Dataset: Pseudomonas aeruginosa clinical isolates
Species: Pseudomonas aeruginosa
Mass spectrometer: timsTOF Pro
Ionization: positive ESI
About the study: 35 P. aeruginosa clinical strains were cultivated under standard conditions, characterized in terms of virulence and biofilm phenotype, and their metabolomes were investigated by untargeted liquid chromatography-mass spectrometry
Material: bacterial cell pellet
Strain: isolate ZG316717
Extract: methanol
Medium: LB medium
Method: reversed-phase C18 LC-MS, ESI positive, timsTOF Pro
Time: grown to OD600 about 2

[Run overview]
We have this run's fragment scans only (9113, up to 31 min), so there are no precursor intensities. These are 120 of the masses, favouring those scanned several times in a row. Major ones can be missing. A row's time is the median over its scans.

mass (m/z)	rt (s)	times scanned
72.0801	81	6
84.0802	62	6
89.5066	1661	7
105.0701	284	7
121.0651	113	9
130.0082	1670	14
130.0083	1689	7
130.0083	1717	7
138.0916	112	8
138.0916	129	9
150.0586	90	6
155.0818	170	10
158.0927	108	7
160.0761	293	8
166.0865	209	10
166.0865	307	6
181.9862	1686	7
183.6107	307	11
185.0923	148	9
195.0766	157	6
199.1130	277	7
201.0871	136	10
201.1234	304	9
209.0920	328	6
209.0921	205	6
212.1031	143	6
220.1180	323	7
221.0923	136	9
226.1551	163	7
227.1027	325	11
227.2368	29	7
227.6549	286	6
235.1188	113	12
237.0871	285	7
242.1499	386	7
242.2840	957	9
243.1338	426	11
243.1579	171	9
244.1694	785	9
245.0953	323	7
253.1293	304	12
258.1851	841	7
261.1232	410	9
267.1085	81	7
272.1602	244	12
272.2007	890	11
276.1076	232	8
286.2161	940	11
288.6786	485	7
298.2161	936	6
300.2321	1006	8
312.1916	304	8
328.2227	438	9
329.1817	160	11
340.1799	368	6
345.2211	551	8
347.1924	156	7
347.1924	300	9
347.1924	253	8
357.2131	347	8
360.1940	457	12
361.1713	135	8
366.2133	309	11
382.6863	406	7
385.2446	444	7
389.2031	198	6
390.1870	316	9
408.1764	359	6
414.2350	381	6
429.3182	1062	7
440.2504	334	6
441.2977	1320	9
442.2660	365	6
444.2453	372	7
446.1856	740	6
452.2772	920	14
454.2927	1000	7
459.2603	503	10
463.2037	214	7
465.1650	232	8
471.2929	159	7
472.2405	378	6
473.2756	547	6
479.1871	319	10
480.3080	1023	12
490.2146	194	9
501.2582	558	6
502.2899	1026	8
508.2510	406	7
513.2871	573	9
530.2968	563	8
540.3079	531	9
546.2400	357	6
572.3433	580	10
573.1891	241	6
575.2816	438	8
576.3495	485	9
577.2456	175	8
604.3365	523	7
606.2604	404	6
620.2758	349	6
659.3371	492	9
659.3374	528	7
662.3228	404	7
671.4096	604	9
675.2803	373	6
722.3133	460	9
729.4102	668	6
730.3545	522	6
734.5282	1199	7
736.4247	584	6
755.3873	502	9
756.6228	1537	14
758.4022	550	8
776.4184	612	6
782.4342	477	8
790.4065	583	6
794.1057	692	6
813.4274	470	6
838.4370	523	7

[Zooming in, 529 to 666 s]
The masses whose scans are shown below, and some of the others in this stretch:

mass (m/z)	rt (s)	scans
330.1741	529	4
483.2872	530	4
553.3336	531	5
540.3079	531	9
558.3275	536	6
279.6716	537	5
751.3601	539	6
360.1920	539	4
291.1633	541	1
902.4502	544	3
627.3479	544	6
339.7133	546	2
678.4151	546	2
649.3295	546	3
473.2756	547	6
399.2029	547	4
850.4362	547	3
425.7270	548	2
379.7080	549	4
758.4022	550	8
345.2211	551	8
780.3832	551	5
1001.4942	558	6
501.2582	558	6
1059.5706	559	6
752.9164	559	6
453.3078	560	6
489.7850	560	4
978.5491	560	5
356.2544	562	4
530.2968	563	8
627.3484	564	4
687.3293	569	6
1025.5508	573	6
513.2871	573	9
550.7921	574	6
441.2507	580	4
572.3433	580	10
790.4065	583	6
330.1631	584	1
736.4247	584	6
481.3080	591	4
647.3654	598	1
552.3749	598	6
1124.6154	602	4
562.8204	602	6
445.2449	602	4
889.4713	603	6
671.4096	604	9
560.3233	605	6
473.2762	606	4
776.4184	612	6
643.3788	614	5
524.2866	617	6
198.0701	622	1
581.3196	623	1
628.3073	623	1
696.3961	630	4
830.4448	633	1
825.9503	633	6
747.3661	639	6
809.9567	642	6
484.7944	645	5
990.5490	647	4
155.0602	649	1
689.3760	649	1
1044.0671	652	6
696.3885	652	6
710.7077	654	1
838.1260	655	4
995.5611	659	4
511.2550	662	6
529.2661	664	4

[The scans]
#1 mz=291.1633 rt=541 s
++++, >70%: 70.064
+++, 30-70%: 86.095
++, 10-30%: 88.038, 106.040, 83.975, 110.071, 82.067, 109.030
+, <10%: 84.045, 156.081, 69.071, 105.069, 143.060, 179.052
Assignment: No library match. Formula: undetermined. Fragments with one fitting formula: 156.081 C11H10N+, 143.060 C9H7N2+, 106.040 C5H4N3+, 105.069 C8H9+, 84.045 C4H6NO+, 70.064 C4H8N+. Often a marker: 70.064 (proline immonium); isomers are possible.

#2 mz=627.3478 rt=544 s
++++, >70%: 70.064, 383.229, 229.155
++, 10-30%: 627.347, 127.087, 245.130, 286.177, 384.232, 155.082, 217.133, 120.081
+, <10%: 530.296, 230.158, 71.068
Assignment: Likely Isoleucine, L-prolyl-phenylalanyl-prolylglycyl-prolyl-, CCC(C)C(NC(=O)C1CCCN1C(=O)CNC(=O)C1CCCN1C(=O)C(Cc1ccccc1)NC(=O)C1CCCN1)C(=O)O or a close isomer (C32H46N6O7, [M+H]+). Class: Polypeptides.
Assigned peaks: m/z 627.347 C32H47N6O7+ (precursor); m/z 530.296 C27H40N5O6+; m/z 383.229 C18H31N4O5+; m/z 286.177 C13H24N3O4+; m/z 245.130 C14H17N2O2+; m/z 229.155 C11H21N2O3+; m/z 217.133 C13H17N2O+; m/z 155.082 C7H11N2O2+; m/z 127.087 C6H11N2O+; m/z 120.081 C8H10N+; m/z 70.064 C4H8N+

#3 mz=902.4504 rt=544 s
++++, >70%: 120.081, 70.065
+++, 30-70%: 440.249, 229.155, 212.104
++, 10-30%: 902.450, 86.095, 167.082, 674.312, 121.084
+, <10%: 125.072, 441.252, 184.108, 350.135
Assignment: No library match. Formula: undetermined. Fragments with one fitting formula: 125.072 C6H9N2O+, 120.081 C8H10N+, 70.065 C4H8N+. Often a marker: 120.081 (phenylalanine immonium), 70.065 (proline immonium); isomers are possible.

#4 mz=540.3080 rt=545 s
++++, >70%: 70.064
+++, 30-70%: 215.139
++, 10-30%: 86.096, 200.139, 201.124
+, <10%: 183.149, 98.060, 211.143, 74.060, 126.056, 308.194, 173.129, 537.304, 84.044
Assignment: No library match. Formula: undetermined. Fragments with one fitting formula: 126.056 C6H8NO2+, 86.096 C5H12N+, 84.044 C4H6NO+, 74.060 C3H8NO+, 70.064 C4H8N+. Often a marker: 86.096 (leucine or isoleucine immonium), 70.064 (proline immonium); isomers are possible.

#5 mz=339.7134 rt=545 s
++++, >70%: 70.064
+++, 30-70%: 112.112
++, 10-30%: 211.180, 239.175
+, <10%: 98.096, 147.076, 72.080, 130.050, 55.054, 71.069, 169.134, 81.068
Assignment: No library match. Formula: undetermined. Fragments with one fitting formula: 130.050 C5H8NO3+, 112.112 C7H14N+, 98.096 C6H12N+, 70.064 C4H8N+, 55.054 C4H7+. Often a marker: 70.064 (proline immonium); isomers are possible.

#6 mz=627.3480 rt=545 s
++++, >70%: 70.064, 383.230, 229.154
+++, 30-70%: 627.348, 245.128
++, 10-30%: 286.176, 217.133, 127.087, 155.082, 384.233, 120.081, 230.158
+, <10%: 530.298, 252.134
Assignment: Likely Isoleucine, L-prolyl-phenylalanyl-prolylglycyl-prolyl-, CCC(C)C(NC(=O)C1CCCN1C(=O)CNC(=O)C1CCCN1C(=O)C(Cc1ccccc1)NC(=O)C1CCCN1)C(=O)O or a close isomer (C32H46N6O7, [M+H]+). Class: Polypeptides.
Assigned peaks: m/z 627.348 C32H47N6O7+ (precursor); m/z 530.298 C27H40N5O6+; m/z 383.230 C18H31N4O5+; m/z 286.176 C13H24N3O4+; m/z 252.134 C12H18N3O3+; m/z 245.128 C14H17N2O2+; m/z 229.154 C11H21N2O3+; m/z 217.133 C13H17N2O+; m/z 155.082 C7H11N2O2+; m/z 127.087 C6H11N2O+; m/z 120.081 C8H10N+; m/z 70.064 C4H8N+

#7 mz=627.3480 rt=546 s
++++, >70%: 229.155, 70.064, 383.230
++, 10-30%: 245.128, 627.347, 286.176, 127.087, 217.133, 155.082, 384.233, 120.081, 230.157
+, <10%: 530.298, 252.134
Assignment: Tentatively Isoleucine, L-prolyl-phenylalanyl-prolylglycyl-prolyl-, CCC(C)C(NC(=O)C1CCCN1C(=O)CNC(=O)C1CCCN1C(=O)C(Cc1ccccc1)NC(=O)C1CCCN1)C(=O)O or a related isomer (C32H46N6O7, [M+H]+). Class: Polypeptides.
Assigned peaks: m/z 627.347 C32H47N6O7+ (precursor); m/z 530.298 C27H40N5O6+; m/z 383.230 C18H31N4O5+; m/z 286.176 C13H24N3O4+; m/z 252.134 C12H18N3O3+; m/z 245.128 C14H17N2O2+; m/z 229.155 C11H21N2O3+; m/z 217.133 C13H17N2O+; m/z 155.082 C7H11N2O2+; m/z 127.087 C6H11N2O+; m/z 120.081 C8H10N+; m/z 70.064 C4H8N+

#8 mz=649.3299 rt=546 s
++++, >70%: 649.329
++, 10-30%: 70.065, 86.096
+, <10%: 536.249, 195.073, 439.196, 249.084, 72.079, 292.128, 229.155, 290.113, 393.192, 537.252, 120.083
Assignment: Comes out with scan 2, and together they fit one molecule, C32H46N6O7, as [M+H]+ there and [M+Na]+ here. Tentatively Isoleucine, L-prolyl-phenylalanyl-prolylglycyl-prolyl-, CCC(C)C(NC(=O)C1CCCN1C(=O)CNC(=O)C1CCCN1C(=O)C(Cc1ccccc1)NC(=O)C1CCCN1)C(=O)O or a related isomer (C32H46N6O7, [M+Na]+). Class: Polypeptides. Another ion of the same compound would help confirm this.
Assigned peaks: m/z 649.329 C32H46N6NaO7+ (precursor); m/z 195.073 C4H11N4O5+; m/z 86.096 C5H12N+; m/z 70.065 C4H8N+

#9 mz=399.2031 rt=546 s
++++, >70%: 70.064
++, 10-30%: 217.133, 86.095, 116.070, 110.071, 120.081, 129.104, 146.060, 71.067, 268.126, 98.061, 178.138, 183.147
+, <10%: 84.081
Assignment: Tentative composition C21H27N4O4+.
Assigned peaks: m/z 217.133 C13H17N2O+; m/z 146.060 C9H8NO+; m/z 120.081 C8H10N+; m/z 116.070 C5H10NO2+; m/z 110.071 C5H8N3+; m/z 84.081 C5H10N+; m/z 70.064 C4H8N+

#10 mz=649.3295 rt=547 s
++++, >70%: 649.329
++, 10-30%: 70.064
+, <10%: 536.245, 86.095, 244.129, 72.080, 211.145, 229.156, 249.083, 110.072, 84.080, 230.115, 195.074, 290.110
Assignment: Elutes with scan 2, and the two masses fit one molecule, C32H46N6O7, as [M+H]+ there and [M+Na]+ here. So this ion is probably C32H46N6NaO7+.
Assigned peaks: m/z 649.329 C32H46N6NaO7+ (precursor); m/z 249.083 C7H13N4O6+; m/z 244.129 C10H18N3O4+; m/z 230.115 C12H17NNaO2+; m/z 195.074 C7H12N2NaO3+; m/z 110.072 C5H8N3+; m/z 84.080 C5H10N+; m/z 72.080 C4H10N+

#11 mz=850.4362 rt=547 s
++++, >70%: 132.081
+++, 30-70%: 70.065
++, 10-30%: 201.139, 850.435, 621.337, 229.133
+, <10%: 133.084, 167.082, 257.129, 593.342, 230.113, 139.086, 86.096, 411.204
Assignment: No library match. Formula: undetermined. Fragments with one fitting formula: 132.081 C9H10N+, 86.096 C5H12N+, 70.065 C4H8N+. Often a marker: 70.065 (proline immonium); isomers are possible.

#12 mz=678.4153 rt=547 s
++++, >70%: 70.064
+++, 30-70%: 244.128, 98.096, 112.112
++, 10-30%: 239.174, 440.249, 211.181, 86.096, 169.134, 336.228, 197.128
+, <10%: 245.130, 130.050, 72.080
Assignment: Tentative composition C33H56N7O8+.
Assigned peaks: m/z 336.228 C18H30N3O3+; m/z 239.174 C11H21N5O+•; m/z 211.181 C12H23N2O+; m/z 197.128 C10H17N2O2+; m/z 169.134 C9H17N2O+; m/z 130.050 C5H8NO3+; m/z 112.112 C7H14N+; m/z 98.096 C6H12N+; m/z 86.096 C5H12N+; m/z 72.080 C4H10N+; m/z 70.064 C4H8N+

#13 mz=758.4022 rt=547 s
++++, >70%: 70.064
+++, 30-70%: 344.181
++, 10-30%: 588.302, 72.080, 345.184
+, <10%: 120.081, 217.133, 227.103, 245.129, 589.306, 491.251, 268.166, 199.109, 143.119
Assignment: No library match. Formula: undetermined. Fragments with one fitting formula: 120.081 C8H10N+, 72.080 C4H10N+, 70.064 C4H8N+. Often a marker: 70.064 (proline immonium); isomers are possible.

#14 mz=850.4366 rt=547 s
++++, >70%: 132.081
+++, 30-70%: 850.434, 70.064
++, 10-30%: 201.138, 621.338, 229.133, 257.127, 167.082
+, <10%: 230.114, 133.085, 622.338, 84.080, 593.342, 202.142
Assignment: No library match. Formula: undetermined. Fragments with one fitting formula: 132.081 C9H10N+, 84.080 C5H10N+.

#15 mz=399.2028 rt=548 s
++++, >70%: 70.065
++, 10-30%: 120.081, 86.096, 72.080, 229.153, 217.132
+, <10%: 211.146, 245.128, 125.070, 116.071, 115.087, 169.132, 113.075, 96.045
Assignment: Tentative composition C21H27N4O4+.
Assigned peaks: m/z 245.128 C14H17N2O2+; m/z 125.070 C6H9N2O+; m/z 120.081 C8H10N+; m/z 116.071 C5H10NO2+; m/z 115.087 C5H11N2O+; m/z 96.045 C5H6NO+; m/z 86.096 C5H12N+; m/z 72.080 C4H10N+; m/z 70.065 C4H8N+

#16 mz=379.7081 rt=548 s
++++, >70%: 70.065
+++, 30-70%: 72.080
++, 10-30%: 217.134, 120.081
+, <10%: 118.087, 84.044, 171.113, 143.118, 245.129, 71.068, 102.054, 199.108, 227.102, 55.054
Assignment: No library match. Formula: undetermined. Fragments with one fitting formula: 143.118 C7H15N2O+, 120.081 C8H10N+, 118.087 C5H12NO2+, 102.054 C4H8NO2+, 84.044 C4H6NO+, 72.080 C4H10N+, 70.065 C4H8N+. Often a marker: 70.065 (proline immonium); isomers are possible.

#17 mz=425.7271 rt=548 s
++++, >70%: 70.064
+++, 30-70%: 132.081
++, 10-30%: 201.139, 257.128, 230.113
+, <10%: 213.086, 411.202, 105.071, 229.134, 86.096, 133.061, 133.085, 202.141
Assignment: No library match. Formula: undetermined. Fragments with one fitting formula: 132.081 C9H10N+, 105.071 C8H9+, 86.096 C5H12N+, 70.064 C4H8N+. Often a marker: 70.064 (proline immonium); isomers are possible.

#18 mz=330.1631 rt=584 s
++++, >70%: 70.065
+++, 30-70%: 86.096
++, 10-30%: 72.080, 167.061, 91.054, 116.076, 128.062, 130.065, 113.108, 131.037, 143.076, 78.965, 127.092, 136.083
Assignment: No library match. Formula candidates: C18H24N3OS+ 0.58. The first would be C18H23N3OS as [M+H]+. If C18H24N3OS+: assigned ions: 167.061 C11H7N2+, 130.065 C9H8N+, 113.108 C6H13N2+, 91.054 C7H7+, 86.096 C5H12N+, 72.080 C4H10N+, 70.065 C4H8N+.

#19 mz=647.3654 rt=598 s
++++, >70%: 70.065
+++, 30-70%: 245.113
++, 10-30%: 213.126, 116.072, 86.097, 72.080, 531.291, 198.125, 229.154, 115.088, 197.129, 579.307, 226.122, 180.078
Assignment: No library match. Formula: undetermined. Fragments with one fitting formula: 86.097 C5H12N+, 72.080 C4H10N+, 70.065 C4H8N+. Often a marker: 86.097 (leucine or isoleucine immonium), 70.065 (proline immonium); isomers are possible.

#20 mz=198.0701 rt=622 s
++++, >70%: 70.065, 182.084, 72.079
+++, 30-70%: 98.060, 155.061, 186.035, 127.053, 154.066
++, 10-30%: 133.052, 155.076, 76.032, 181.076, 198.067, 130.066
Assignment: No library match. Formula: undetermined. Fragments with one fitting formula: 98.060 C5H8NO+, 70.065 C4H8N+. Often a marker: 70.065 (proline immonium); isomers are possible.

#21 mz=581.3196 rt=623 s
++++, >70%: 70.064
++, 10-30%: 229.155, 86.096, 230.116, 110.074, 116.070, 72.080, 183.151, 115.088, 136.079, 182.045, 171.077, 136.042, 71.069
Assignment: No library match. Formula: undetermined. Fragments with one fitting formula: 86.096 C5H12N+, 70.064 C4H8N+. Often a marker: 86.096 (leucine or isoleucine immonium), 70.064 (proline immonium); isomers are possible.

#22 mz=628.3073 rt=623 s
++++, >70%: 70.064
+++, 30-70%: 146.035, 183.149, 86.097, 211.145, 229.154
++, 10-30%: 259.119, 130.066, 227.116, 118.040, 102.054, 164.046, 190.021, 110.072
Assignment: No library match. Formula: undetermined. Fragments with one fitting formula: 130.066 C9H8N+, 118.040 C6H4N3+, 86.097 C5H12N+. Often a marker: 130.066 (indole methylene), 86.097 (leucine or isoleucine immonium); isomers are possible.

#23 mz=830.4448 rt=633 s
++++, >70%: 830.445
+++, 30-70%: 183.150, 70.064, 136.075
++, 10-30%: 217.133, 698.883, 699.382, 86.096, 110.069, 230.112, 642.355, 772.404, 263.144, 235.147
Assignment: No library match. Formula: undetermined. Fragments with one fitting formula: 86.096 C5H12N+. Often a marker: 86.096 (leucine or isoleucine immonium); isomers are possible.

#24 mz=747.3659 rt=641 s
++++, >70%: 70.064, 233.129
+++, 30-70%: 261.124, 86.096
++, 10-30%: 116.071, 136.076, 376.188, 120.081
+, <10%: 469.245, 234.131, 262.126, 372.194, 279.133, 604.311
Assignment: Likely formula C39H50N6O9 ([M+H]+, ion C39H51N6O9+).
Structure candidates for C39H50N6O9 [M+H]+, most likely first: CC(C)CC(NC(=O)C(Cc1ccccc1)NC(=O)C1CCC(=O)N1)C(=O)N1CCCC1C(=O)NC(Cc1ccc(O)cc1)C(=O)N1CCCC1C(=O)O (in silico) 10%; none of these 90%
Assigned peaks: m/z 376.188 C19H26N3O5+; m/z 279.133 C14H19N2O4+; m/z 261.124 C14H17N2O3+; m/z 233.129 C13H17N2O2+; m/z 136.076 C8H10NO+; m/z 120.081 C8H10N+; m/z 116.071 C5H10NO2+; m/z 86.096 C5H12N+; m/z 70.064 C4H8N+

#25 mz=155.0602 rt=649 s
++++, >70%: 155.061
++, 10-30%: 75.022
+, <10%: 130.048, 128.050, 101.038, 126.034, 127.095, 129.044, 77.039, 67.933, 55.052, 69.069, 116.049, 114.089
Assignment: Tentative composition C10H7N2+.

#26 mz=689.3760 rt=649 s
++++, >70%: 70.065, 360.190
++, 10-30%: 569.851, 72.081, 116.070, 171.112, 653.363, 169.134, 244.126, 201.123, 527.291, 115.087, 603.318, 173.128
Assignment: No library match. Formula: undetermined. Fragments with one fitting formula: 169.134 C9H17N2O+, 116.070 C5H10NO2+, 115.087 C5H11N2O+, 72.081 C4H10N+, 70.065 C4H8N+. Often a marker: 70.065 (proline immonium); isomers are possible.

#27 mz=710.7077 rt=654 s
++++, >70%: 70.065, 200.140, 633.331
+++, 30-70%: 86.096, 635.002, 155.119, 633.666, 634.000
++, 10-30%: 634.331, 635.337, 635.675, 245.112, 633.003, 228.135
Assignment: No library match. Formula: undetermined. Neutral losses: C2H5NO2 to 635.675. Fragments with one fitting formula: 86.096 C5H12N+, 70.065 C4H8N+. Often a marker: 86.096 (leucine or isoleucine immonium), 70.065 (proline immonium); isomers are possible.

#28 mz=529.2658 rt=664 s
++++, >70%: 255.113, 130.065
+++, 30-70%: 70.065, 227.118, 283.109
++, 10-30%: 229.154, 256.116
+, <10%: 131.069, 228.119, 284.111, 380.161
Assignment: Ion formula C27H37N4O7+; adduct and structure open. Another ion of the same compound would help confirm this.
Assigned peaks: m/z 380.161 C21H22N3O4+; m/z 283.109 C16H15N2O3+; m/z 255.113 C15H15N2O2+; m/z 229.154 C11H21N2O3+; m/z 227.118 C14H15N2O+; m/z 130.065 C9H8N+; m/z 70.065 C4H8N+

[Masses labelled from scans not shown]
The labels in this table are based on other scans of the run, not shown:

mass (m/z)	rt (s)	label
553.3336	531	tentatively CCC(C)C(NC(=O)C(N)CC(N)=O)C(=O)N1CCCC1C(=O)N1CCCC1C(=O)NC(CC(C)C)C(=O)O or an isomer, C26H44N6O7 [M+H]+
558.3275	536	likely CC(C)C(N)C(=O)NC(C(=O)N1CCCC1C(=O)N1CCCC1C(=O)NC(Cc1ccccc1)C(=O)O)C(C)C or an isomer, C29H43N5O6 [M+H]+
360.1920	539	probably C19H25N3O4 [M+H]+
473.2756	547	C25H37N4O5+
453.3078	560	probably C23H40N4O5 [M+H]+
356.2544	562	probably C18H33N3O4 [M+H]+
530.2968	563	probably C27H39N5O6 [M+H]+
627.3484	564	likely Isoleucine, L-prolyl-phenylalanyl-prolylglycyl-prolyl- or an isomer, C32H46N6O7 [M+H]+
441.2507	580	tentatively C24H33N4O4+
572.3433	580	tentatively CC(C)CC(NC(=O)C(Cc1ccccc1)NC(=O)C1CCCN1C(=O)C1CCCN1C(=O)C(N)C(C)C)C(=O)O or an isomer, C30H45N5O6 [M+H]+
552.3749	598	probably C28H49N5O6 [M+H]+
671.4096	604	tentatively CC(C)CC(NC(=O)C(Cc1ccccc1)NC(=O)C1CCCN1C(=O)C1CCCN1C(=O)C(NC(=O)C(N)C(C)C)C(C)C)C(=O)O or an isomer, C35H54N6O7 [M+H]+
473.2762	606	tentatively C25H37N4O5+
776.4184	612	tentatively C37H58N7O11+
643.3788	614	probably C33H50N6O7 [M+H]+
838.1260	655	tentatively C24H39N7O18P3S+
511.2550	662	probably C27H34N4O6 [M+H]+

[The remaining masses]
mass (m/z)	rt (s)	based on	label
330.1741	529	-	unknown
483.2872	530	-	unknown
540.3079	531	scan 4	unknown
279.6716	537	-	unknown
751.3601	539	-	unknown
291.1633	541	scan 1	unknown
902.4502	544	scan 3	unknown
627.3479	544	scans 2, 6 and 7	likely Isoleucine, L-prolyl-phenylalanyl-prolylglycyl-prolyl- or an isomer, C32H46N6O7 [M+H]+
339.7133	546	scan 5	unknown
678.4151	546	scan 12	tentatively C33H56N7O8+
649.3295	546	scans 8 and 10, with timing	probably [M+Na]+ of the molecule that gives 627.3479 (C32H46N6O7)
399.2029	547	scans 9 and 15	tentatively C21H27N4O4+
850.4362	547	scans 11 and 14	unknown
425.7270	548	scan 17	unknown
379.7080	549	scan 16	unknown
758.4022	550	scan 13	unknown
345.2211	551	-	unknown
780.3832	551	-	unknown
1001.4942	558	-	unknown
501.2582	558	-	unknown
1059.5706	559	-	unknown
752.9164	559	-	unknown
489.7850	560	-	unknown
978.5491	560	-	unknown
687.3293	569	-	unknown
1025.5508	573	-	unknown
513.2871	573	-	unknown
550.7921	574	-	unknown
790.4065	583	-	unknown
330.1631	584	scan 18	unknown
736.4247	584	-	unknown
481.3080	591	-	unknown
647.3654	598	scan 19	unknown
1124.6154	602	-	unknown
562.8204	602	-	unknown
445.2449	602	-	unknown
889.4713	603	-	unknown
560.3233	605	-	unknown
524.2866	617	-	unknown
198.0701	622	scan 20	unknown
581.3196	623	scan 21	unknown
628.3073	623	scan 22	unknown
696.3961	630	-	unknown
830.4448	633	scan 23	unknown
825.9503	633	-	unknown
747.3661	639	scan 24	probably C39H50N6O9 [M+H]+
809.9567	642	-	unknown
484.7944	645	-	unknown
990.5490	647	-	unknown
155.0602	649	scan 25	tentatively C10H7N2+
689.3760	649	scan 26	unknown
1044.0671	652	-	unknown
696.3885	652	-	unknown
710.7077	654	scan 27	unknown
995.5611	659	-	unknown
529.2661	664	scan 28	probably C27H37N4O7+

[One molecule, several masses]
- At 544 s, 2 masses probably come from one molecule, likely Isoleucine, L-prolyl-phenylalanyl-prolylglycyl-prolyl- or an isomer (C32H46N6O7): 627.3479 [M+H]+ and 649.3295 [M+Na]+.